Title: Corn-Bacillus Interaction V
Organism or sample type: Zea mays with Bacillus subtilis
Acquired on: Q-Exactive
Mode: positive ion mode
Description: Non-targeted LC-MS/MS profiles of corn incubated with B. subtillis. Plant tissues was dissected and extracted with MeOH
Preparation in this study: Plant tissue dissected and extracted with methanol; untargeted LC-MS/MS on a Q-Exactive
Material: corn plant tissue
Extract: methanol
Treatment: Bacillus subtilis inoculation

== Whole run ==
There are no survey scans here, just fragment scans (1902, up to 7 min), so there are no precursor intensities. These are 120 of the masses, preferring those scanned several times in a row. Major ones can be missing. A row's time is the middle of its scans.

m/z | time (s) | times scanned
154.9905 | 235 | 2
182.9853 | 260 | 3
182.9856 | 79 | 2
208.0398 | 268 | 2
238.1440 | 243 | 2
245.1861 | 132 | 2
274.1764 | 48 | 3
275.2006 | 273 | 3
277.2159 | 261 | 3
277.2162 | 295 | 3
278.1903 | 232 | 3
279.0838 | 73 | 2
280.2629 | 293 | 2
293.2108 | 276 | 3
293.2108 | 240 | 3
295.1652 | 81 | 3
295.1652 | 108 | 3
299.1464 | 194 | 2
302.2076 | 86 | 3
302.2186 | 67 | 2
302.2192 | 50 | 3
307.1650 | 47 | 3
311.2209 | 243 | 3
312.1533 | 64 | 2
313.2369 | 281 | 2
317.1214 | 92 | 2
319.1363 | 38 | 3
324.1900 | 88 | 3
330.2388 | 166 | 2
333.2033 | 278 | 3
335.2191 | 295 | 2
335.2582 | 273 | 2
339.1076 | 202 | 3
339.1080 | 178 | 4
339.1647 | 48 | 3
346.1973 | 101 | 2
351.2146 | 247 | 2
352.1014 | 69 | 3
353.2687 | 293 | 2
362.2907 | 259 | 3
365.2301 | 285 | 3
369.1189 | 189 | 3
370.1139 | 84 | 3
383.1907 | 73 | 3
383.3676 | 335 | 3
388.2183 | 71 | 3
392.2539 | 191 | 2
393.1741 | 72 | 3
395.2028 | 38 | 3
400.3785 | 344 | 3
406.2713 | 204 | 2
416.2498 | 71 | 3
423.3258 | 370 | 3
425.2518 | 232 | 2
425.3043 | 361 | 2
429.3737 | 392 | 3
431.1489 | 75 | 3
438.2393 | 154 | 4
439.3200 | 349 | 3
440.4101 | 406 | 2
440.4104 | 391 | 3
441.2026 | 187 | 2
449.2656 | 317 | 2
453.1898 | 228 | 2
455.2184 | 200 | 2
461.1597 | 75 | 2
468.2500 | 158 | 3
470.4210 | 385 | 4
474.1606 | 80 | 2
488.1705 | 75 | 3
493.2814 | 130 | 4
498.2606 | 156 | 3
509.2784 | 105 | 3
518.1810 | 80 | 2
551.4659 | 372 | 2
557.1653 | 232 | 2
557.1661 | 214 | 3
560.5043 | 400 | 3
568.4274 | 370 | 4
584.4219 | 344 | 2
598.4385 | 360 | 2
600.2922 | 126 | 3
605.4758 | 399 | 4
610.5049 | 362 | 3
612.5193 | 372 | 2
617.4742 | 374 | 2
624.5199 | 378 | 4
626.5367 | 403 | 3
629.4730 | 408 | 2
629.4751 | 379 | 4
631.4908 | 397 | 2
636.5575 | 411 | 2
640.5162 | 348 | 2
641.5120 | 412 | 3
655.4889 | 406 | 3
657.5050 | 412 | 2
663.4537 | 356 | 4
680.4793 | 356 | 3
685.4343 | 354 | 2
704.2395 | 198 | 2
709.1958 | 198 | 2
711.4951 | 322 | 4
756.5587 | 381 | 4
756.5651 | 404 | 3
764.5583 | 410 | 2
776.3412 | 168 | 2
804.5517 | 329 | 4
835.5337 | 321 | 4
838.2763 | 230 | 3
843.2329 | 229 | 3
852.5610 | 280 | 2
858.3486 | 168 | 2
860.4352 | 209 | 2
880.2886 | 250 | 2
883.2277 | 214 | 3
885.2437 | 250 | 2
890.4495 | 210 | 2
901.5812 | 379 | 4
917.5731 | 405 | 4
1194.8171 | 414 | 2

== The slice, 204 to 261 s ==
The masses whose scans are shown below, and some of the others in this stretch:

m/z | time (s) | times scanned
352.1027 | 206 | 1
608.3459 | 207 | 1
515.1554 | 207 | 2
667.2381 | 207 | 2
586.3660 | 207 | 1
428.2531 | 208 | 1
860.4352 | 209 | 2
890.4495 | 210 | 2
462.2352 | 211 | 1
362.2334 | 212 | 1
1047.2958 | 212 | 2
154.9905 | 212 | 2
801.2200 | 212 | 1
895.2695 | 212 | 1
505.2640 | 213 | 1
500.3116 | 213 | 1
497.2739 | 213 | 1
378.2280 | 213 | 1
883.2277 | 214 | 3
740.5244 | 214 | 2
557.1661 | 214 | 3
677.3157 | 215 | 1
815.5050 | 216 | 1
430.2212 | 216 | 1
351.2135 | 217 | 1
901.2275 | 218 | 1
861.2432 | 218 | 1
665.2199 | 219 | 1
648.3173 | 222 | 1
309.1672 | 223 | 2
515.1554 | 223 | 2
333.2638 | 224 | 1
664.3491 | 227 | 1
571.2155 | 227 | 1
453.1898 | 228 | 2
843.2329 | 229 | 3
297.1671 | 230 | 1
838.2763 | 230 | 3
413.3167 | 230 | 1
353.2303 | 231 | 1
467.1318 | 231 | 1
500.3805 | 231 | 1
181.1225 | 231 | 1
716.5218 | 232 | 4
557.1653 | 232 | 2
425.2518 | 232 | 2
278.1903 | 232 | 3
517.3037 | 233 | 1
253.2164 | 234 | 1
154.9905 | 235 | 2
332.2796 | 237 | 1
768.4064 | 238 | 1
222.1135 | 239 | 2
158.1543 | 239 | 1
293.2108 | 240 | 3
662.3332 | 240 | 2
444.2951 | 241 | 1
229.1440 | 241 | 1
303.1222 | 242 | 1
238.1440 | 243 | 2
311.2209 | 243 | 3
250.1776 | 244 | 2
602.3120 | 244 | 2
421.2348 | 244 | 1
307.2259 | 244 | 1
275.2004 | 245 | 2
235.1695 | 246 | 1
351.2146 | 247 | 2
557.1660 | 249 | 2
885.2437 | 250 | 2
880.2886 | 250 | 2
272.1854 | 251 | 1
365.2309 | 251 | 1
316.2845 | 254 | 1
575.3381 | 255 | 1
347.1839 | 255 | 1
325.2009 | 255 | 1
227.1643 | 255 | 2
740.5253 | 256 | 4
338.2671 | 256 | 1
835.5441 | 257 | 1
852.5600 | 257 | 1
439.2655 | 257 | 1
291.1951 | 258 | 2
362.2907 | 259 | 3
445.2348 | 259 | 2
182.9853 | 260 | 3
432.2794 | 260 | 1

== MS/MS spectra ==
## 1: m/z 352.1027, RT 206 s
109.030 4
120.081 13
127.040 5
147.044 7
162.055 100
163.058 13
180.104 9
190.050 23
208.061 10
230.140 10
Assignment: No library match. Formula: undetermined. Precursor loses C6H10O5 to 190.050. Low-mass fragments fit 120.081 C8H10N+.

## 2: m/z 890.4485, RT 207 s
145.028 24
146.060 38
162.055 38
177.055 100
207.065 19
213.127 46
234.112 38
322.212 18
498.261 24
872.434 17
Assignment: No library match. Formula: undetermined.

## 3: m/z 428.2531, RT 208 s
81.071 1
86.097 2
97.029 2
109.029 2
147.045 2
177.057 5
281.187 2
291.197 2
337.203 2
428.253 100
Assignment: Likely formula C22H35N3O4 ([M+Na]+, ion C22H35N3NaO4+). Likely class: Polypeptides. This ion alone may not settle the call.
Peak assignments: 81.071 = C6H9+; 86.097 = C5H12N+; 97.029 = C5H5O2+; 109.029 = C6H5O2+; 147.045 = C9H7O2+; 177.057 = C13H7N+•; 291.197 = C18H27O3+; 428.253 = precursor

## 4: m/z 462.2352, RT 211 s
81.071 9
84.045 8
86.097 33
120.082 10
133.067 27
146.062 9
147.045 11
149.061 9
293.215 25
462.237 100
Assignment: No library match. Formula: undetermined. Low-mass fragments fit 86.097 C5H12N+, 84.045 C4H6NO+, 81.071 C6H9+.

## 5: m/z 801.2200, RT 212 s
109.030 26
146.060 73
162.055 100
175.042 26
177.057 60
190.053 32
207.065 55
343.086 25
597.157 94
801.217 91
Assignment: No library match. Formula: undetermined.

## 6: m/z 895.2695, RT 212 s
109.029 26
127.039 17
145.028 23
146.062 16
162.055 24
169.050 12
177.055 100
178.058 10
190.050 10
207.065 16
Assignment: Ion formula probably C44H47O20+.
Peak assignments: 109.029 = C6H5O2+; 127.039 = C6H7O3+; 145.028 = C9H5O2+; 169.050 = C8H9O4+; 177.055 = C10H9O3+; 207.065 = C11H11O4+

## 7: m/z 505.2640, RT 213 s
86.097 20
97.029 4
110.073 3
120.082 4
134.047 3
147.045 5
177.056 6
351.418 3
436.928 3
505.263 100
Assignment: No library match. Formula: undetermined. Low-mass fragments fit 120.082 C8H10N+, 97.029 C5H5O2+, 86.097 C5H12N+.

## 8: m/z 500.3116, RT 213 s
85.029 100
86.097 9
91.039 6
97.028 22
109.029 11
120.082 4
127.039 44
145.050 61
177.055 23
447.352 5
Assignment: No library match. Ranked ion formulas (unconfirmed): C28H42N3O5+, score 0.20. Low-mass fragments fit 109.029 C6H5O2+, 91.039 C3H7O3+, 86.097 C5H12N+, 85.029 C4H5O2+.

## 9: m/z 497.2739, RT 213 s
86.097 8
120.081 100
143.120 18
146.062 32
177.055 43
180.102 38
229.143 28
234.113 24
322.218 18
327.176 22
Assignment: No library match. Formula: undetermined. Low-mass fragments fit 120.081 C8H10N+, 86.097 C5H12N+.

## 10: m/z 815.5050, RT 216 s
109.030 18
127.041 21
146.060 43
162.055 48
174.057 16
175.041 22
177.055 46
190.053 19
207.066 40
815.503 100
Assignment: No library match. Formula: undetermined.

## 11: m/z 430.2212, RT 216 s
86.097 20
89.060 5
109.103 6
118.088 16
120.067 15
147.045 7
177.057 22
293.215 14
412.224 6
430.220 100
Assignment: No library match. Formula: undetermined. Low-mass fragments fit 89.060 C4H9O2+, 86.097 C5H12N+.

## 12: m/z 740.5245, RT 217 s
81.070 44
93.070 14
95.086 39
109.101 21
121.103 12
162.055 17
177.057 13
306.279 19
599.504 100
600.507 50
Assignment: Fragments are those of a phosphatidylethanolamine. Mass fits PE 36:4, C41H74NO8P, as [M+H]+.
Peak assignments: 81.070 = C6H9+; 93.070 = C7H9+; 95.086 = C7H11+; 109.101 = C8H13+; 162.055 = C9H8NO2+; 177.057 = C13H7N+•; 306.279 = C20H36NO+; 599.504 = C39H67O4+

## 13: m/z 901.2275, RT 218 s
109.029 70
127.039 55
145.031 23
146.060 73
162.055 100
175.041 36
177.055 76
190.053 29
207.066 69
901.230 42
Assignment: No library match. Formula: undetermined. Low-mass fragments fit 127.039 C6H7O3+, 109.029 C6H5O2+.

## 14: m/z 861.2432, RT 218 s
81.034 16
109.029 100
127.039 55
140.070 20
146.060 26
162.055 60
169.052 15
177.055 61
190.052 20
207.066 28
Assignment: Ion formula probably C38H46NaO21+. This ion alone may not settle the call.
Peak assignments: 81.034 = C5H5O+; 109.029 = C6H5O2+; 127.039 = C6H7O3+; 177.055 = C10H9O3+; 207.066 = C11H11O4+

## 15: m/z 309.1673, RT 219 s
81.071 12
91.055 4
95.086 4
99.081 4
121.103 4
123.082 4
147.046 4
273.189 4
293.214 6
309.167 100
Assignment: Ion formula probably C15H26NaO5+. This scan alone may not settle the call.

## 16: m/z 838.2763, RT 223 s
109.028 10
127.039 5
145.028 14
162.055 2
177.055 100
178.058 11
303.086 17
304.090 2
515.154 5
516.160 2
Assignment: [M+NH4]+ of C38H44O20: Smiglaside C (Not validated), COc1cc(C=CC(=O)OCC2OC(CO)(OC3OC(COC(C)=O)C(OC(C)=O)C(O)C3OC(C)=O)C(OC(=O)C=Cc3ccc(O)c(OC)c3)C2O)ccc1O, or an isomer much like it. Likely class: Carboxylic acids and derivatives.
Peak assignments: 109.028 = C6H5O2+; 127.039 = C6H7O3+; 145.028 = C9H5O2+; 177.055 = C10H9O3+; 303.086 = C16H15O6+; 515.154 = C26H27O11+
Possible structures for C38H44O20 [M+NH4]+ (probability): Smiglaside C (Not validated), COc1cc(C=CC(=O)OCC2OC(CO)(OC3OC(COC(C)=O)C(OC(C)=O)C(O)C3OC(C)=O)C(OC(=O)C=Cc3ccc(O)c(OC)c3)C2O)ccc1O (35%); COc1cc(C=CC(=O)OCC2OC(COC(C)=O)(OC3OC(COC(C)=O)C(O)C(O)C3O)C(OC(=O)C=Cc3ccc(O)c(OC)c3)C2OC(C)=O)ccc1O (3%); none of these (62%)

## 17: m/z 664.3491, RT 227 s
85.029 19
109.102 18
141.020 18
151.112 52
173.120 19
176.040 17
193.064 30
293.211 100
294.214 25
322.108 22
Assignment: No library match. Formula: undetermined. Low-mass fragments fit 85.029 C4H5O2+.

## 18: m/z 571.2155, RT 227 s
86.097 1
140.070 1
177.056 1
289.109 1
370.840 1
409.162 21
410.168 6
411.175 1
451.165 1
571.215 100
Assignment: Ion formula probably C28H36NaO11+. This scan alone may not settle the call.
Peak assignments: 409.162 = C22H26NaO6+; 571.215 = precursor

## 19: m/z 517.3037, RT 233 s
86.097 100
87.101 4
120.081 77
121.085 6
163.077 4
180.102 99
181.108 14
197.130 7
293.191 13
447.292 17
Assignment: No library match. Formula: undetermined. Low-mass fragments fit 120.081 C8H10N+, 86.097 C5H12N+.

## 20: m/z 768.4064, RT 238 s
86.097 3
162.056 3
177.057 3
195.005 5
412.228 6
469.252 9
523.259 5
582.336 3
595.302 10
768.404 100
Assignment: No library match. Formula: undetermined.

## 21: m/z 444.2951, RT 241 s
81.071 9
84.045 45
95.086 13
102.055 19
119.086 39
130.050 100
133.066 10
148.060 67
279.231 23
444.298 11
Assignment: Tentatively 2-(17-carboxyheptadecanoylamino)pentanedioic acid, O=C(O)CCCCCCCCCCCCCCCCC(=O)NC(CCC(=O)O)C(=O)O or a related isomer (C23H41NO7, [M+H]+). Likely class: Carboxylic acids and derivatives.
Peak assignments: 81.071 = C6H9+; 84.045 = C4H6NO+; 95.086 = C7H11+; 102.055 = C4H8NO2+; 119.086 = C9H11+; 130.050 = C5H8NO3+; 148.060 = C5H10NO4+; 279.231 = C18H31O2+; 444.298 = precursor
Possible structures for C23H41NO7 [M+H]+ (probability): 2-(17-carboxyheptadecanoylamino)pentanedioic acid, O=C(O)CCCCCCCCCCCCCCCCC(=O)NC(CCC(=O)O)C(=O)O (17%); O=C(O)CCC(NC(=O)CCCCCCCC1OC1CCCCCCCCO)C(=O)O (in silico) (5%); CCCCCCC(O)CC1OC1CCCCCCCC(=O)NC(CCC(=O)O)C(=O)O (in silico) (4%); none of these (74%)

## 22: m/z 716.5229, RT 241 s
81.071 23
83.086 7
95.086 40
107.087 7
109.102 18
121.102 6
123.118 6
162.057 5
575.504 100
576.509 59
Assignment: Lipid: PE 34:2 (C39H74NO8P, [M+H]+).
Peak assignments: 81.071 = C6H9+; 83.086 = C6H11+; 95.086 = C7H11+; 575.504 = C37H67O4+; 576.509 = C33H71NO4P+

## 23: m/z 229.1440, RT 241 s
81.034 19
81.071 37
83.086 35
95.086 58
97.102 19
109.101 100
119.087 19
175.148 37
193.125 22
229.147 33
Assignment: Probably FA 12:2;O2, C12H20O4, as [M+H]+.
Peak assignments: 81.034 = C5H5O+; 81.071 = C6H9+; 83.086 = C6H11+; 95.086 = C7H11+; 109.101 = C8H13+; 119.087 = C9H11+

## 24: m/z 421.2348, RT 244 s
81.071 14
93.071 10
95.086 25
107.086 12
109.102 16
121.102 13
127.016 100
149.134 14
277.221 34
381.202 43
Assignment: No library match. Formula: undetermined. Low-mass fragments fit 121.102 C9H13+, 109.102 C8H13+, 107.086 C8H11+, 95.086 C7H11+, 93.071 C7H9+, 81.071 C6H9+.

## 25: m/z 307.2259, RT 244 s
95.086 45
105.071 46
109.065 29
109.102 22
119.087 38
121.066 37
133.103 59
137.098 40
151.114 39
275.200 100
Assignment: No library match. Formula: undetermined. Precursor loses CH4O to 275.200. Low-mass fragments fit 109.102 C8H13+, 109.065 C7H9O+, 95.086 C7H11+.

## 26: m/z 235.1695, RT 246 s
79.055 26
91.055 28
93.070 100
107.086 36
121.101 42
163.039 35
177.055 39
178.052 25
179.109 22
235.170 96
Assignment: Ion formula probably C15H23O2+.
Peak assignments: 79.055 = C6H7+; 91.055 = C7H7+; 93.070 = C7H9+; 107.086 = C8H11+; 121.101 = C9H13+; 235.170 = precursor

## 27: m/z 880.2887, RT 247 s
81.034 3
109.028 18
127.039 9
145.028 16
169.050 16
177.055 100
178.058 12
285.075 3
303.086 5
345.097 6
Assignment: Tentatively COc1cc(C=CC(=O)OCC2OC(COC(C)=O)(OC3OC(COC(C)=O)C(O)C(OC(C)=O)C3OC(C)=O)C(OC(=O)C=Cc3ccc(O)c(OC)c3)C2O)ccc1O or a related isomer (C40H46O21, [M+NH4]+). Likely class: Carboxylic acids and derivatives.
Peak assignments: 109.028 = C6H5O2+; 127.039 = C6H7O3+; 145.028 = C9H5O2+; 169.050 = C8H9O4+; 177.055 = C10H9O3+; 303.086 = C16H15O6+; 345.097 = C18H17O7+

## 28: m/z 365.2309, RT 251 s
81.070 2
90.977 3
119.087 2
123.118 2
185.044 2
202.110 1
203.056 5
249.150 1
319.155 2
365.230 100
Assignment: Composition C21H33O5+; not identified further. This scan alone may not settle the call.

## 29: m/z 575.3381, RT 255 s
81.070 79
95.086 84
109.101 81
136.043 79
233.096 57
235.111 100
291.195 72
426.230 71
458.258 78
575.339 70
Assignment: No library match. Formula: undetermined. Low-mass fragments fit 109.101 C8H13+, 95.086 C7H11+, 81.070 C6H9+.

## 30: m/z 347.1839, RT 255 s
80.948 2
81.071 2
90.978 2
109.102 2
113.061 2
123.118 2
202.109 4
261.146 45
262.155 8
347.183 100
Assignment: Composition C18H28NaO5+; not identified further. This ion alone may not settle the call.
Peak assignments: 261.146 = C14H22NaO3+; 347.183 = precursor

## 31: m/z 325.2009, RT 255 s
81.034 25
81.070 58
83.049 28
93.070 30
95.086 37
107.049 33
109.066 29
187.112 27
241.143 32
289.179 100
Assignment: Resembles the [M+H-H2O]+ spectrum of FA 18:2;O3 (m/z 311.2217); the precursor differs by +O -H2. That gives C18H29O5+. The formula is firmer than the structure.
Peak assignments: 81.034 = C5H5O+; 81.070 = C6H9+; 83.049 = C5H7O+; 93.070 = C7H9+; 95.086 = C7H11+; 107.049 = C7H7O+; 289.179 = C18H25O3+

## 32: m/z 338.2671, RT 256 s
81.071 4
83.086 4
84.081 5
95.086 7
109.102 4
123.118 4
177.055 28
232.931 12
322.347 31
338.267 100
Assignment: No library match. Formula: undetermined. Low-mass fragments fit 123.118 C9H15+, 95.086 C7H11+, 84.081 C5H10N+, 83.086 C6H11+, 81.071 C6H9+.

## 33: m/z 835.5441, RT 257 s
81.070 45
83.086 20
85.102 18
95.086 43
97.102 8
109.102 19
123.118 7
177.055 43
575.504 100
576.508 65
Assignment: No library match. Formula: undetermined. Low-mass fragments fit 109.102 C8H13+, 97.102 C7H13+, 95.086 C7H11+, 85.102 C6H13+, 83.086 C6H11+, 81.070 C6H9+.

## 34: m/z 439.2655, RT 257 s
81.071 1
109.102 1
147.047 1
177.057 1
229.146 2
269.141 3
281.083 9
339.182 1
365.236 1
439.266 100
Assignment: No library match. Formula: undetermined. Low-mass fragments fit 109.102 C8H13+, 81.071 C6H9+.

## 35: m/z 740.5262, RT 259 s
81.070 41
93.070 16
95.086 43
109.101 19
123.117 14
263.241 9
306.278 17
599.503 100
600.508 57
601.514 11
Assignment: [M+H]+ of PE 36:4, C41H74NO8P (rule-based lipid annotation).
Peak assignments: 81.070 = C6H9+; 93.070 = C7H9+; 95.086 = C7H11+; 109.101 = C8H13+; 123.117 = C9H15+; 306.278 = C20H36NO+; 599.503 = C39H67O4+

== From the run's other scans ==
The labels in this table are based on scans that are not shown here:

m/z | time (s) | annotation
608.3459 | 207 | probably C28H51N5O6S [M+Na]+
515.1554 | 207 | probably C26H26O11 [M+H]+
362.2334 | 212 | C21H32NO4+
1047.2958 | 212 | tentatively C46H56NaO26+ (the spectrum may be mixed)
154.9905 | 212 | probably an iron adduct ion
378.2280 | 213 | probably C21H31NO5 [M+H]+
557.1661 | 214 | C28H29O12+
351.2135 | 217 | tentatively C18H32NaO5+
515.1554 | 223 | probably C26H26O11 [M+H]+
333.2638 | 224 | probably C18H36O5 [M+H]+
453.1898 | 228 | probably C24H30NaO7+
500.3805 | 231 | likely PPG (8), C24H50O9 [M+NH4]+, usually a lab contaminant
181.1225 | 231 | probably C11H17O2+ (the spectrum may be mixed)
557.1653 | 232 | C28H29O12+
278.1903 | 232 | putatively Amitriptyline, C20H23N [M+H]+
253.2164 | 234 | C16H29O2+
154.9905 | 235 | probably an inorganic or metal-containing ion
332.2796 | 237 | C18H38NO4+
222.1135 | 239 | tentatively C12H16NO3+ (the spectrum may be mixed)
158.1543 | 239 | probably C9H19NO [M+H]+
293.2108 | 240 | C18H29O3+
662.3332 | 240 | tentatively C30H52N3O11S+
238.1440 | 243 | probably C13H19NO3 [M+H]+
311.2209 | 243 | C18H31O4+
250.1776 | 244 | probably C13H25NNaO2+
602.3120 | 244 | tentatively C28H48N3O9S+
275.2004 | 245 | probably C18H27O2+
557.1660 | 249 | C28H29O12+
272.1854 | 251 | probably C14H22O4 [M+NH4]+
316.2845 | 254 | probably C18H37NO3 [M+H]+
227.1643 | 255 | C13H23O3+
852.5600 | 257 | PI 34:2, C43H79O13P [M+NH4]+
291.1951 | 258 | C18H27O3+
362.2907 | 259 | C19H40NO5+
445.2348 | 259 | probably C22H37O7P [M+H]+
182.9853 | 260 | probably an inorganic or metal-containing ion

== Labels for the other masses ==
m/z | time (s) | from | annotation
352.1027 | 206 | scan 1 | unknown
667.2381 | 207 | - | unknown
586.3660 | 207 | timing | probably [M+H]+ of the molecule that gives 608.3459 (C28H51N5O6S)
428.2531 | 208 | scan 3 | probably C22H35N3O4 [M+Na]+
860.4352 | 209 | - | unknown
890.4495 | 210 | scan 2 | unknown
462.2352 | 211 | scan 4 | unknown
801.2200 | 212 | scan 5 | unknown
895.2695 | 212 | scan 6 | tentatively C44H47O20+
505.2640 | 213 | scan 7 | unknown
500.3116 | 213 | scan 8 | unknown
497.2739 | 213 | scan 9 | unknown
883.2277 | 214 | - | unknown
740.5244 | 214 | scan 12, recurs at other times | PE 36:4, C41H74NO8P [M+H]+ (perhaps background, or a peak's tail)
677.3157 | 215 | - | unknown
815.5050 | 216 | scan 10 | unknown
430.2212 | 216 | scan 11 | unknown
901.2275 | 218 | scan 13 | unknown
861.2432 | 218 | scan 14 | tentatively C38H46NaO21+
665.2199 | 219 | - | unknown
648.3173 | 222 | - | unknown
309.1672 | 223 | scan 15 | tentatively C15H26NaO5+
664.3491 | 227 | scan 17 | unknown
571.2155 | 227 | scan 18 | tentatively C28H36NaO11+
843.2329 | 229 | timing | probably [M+Na]+ of the molecule that gives 838.2763 (Smiglaside C (Not validated) or an isomer)
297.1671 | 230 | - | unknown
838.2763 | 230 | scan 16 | Smiglaside C (Not validated) or an isomer, C38H44O20 [M+NH4]+
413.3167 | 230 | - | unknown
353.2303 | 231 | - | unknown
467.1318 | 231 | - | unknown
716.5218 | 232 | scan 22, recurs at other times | PE 34:2, C39H74NO8P [M+H]+ (perhaps background, or a peak's tail)
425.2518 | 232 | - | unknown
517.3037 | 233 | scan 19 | unknown
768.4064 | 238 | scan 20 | unknown
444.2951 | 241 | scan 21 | tentatively 2-(17-carboxyheptadecanoylamino)pentanedioic acid or an isomer, C23H41NO7 [M+H]+
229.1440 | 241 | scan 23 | likely FA 12:2;O2, C12H20O4 [M+H]+
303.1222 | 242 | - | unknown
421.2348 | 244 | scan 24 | unknown
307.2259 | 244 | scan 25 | unknown
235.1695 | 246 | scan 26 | tentatively C15H23O2+
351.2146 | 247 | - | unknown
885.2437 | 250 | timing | probably [M+Na]+ of the molecule that gives 880.2886 (C40H46O21)
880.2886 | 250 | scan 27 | tentatively COc1cc(C=CC(=O)OCC2OC(COC(C)=O)(OC3OC(COC(C)=O)C(O)C(OC(C)=O)C3OC(C)=O)C(OC(=O)C=Cc3ccc(O)c(OC)c3)C2O)ccc1O or an isomer, C40H46O21 [M+NH4]+
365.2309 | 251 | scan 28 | probably C21H33O5+
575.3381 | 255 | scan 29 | unknown
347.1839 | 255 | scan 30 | probably C18H28NaO5+
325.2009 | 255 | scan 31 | C18H29O5+
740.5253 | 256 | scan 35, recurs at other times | PE 36:4, C41H74NO8P [M+H]+ (perhaps background, or a peak's tail)
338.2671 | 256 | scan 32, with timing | probably [M+Na]+ of the molecule that gives 316.2845 (C18H37NO3)
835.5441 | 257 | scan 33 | unknown
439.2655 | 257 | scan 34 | unknown
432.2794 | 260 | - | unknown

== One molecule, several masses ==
- At 207 s, 2 masses probably come from one molecule, C28H51N5O6S: 608.3459 [M+Na]+ and 586.3660 [M+H]+.
- At 230 s, 2 masses probably come from one molecule, Smiglaside C (Not validated) or an isomer (C38H44O20): 838.2763 [M+NH4]+ and 843.2329 [M+Na]+.
- At 250 s, 2 masses probably come from one molecule, tentatively COc1cc(C=CC(=O)OCC2OC(COC(C)=O)(OC3OC(COC(C)=O)C(O)C(OC(C)=O)C3OC(C)=O)C(OC(=O)C=Cc3ccc(O)c(OC)c3)C2O)ccc1O or an isomer (C40H46O21): 880.2886 [M+NH4]+ and 885.2437 [M+Na]+.
- At 254 s, 2 masses probably come from one molecule, C18H37NO3: 316.2845 [M+H]+ and 338.2671 [M+Na]+.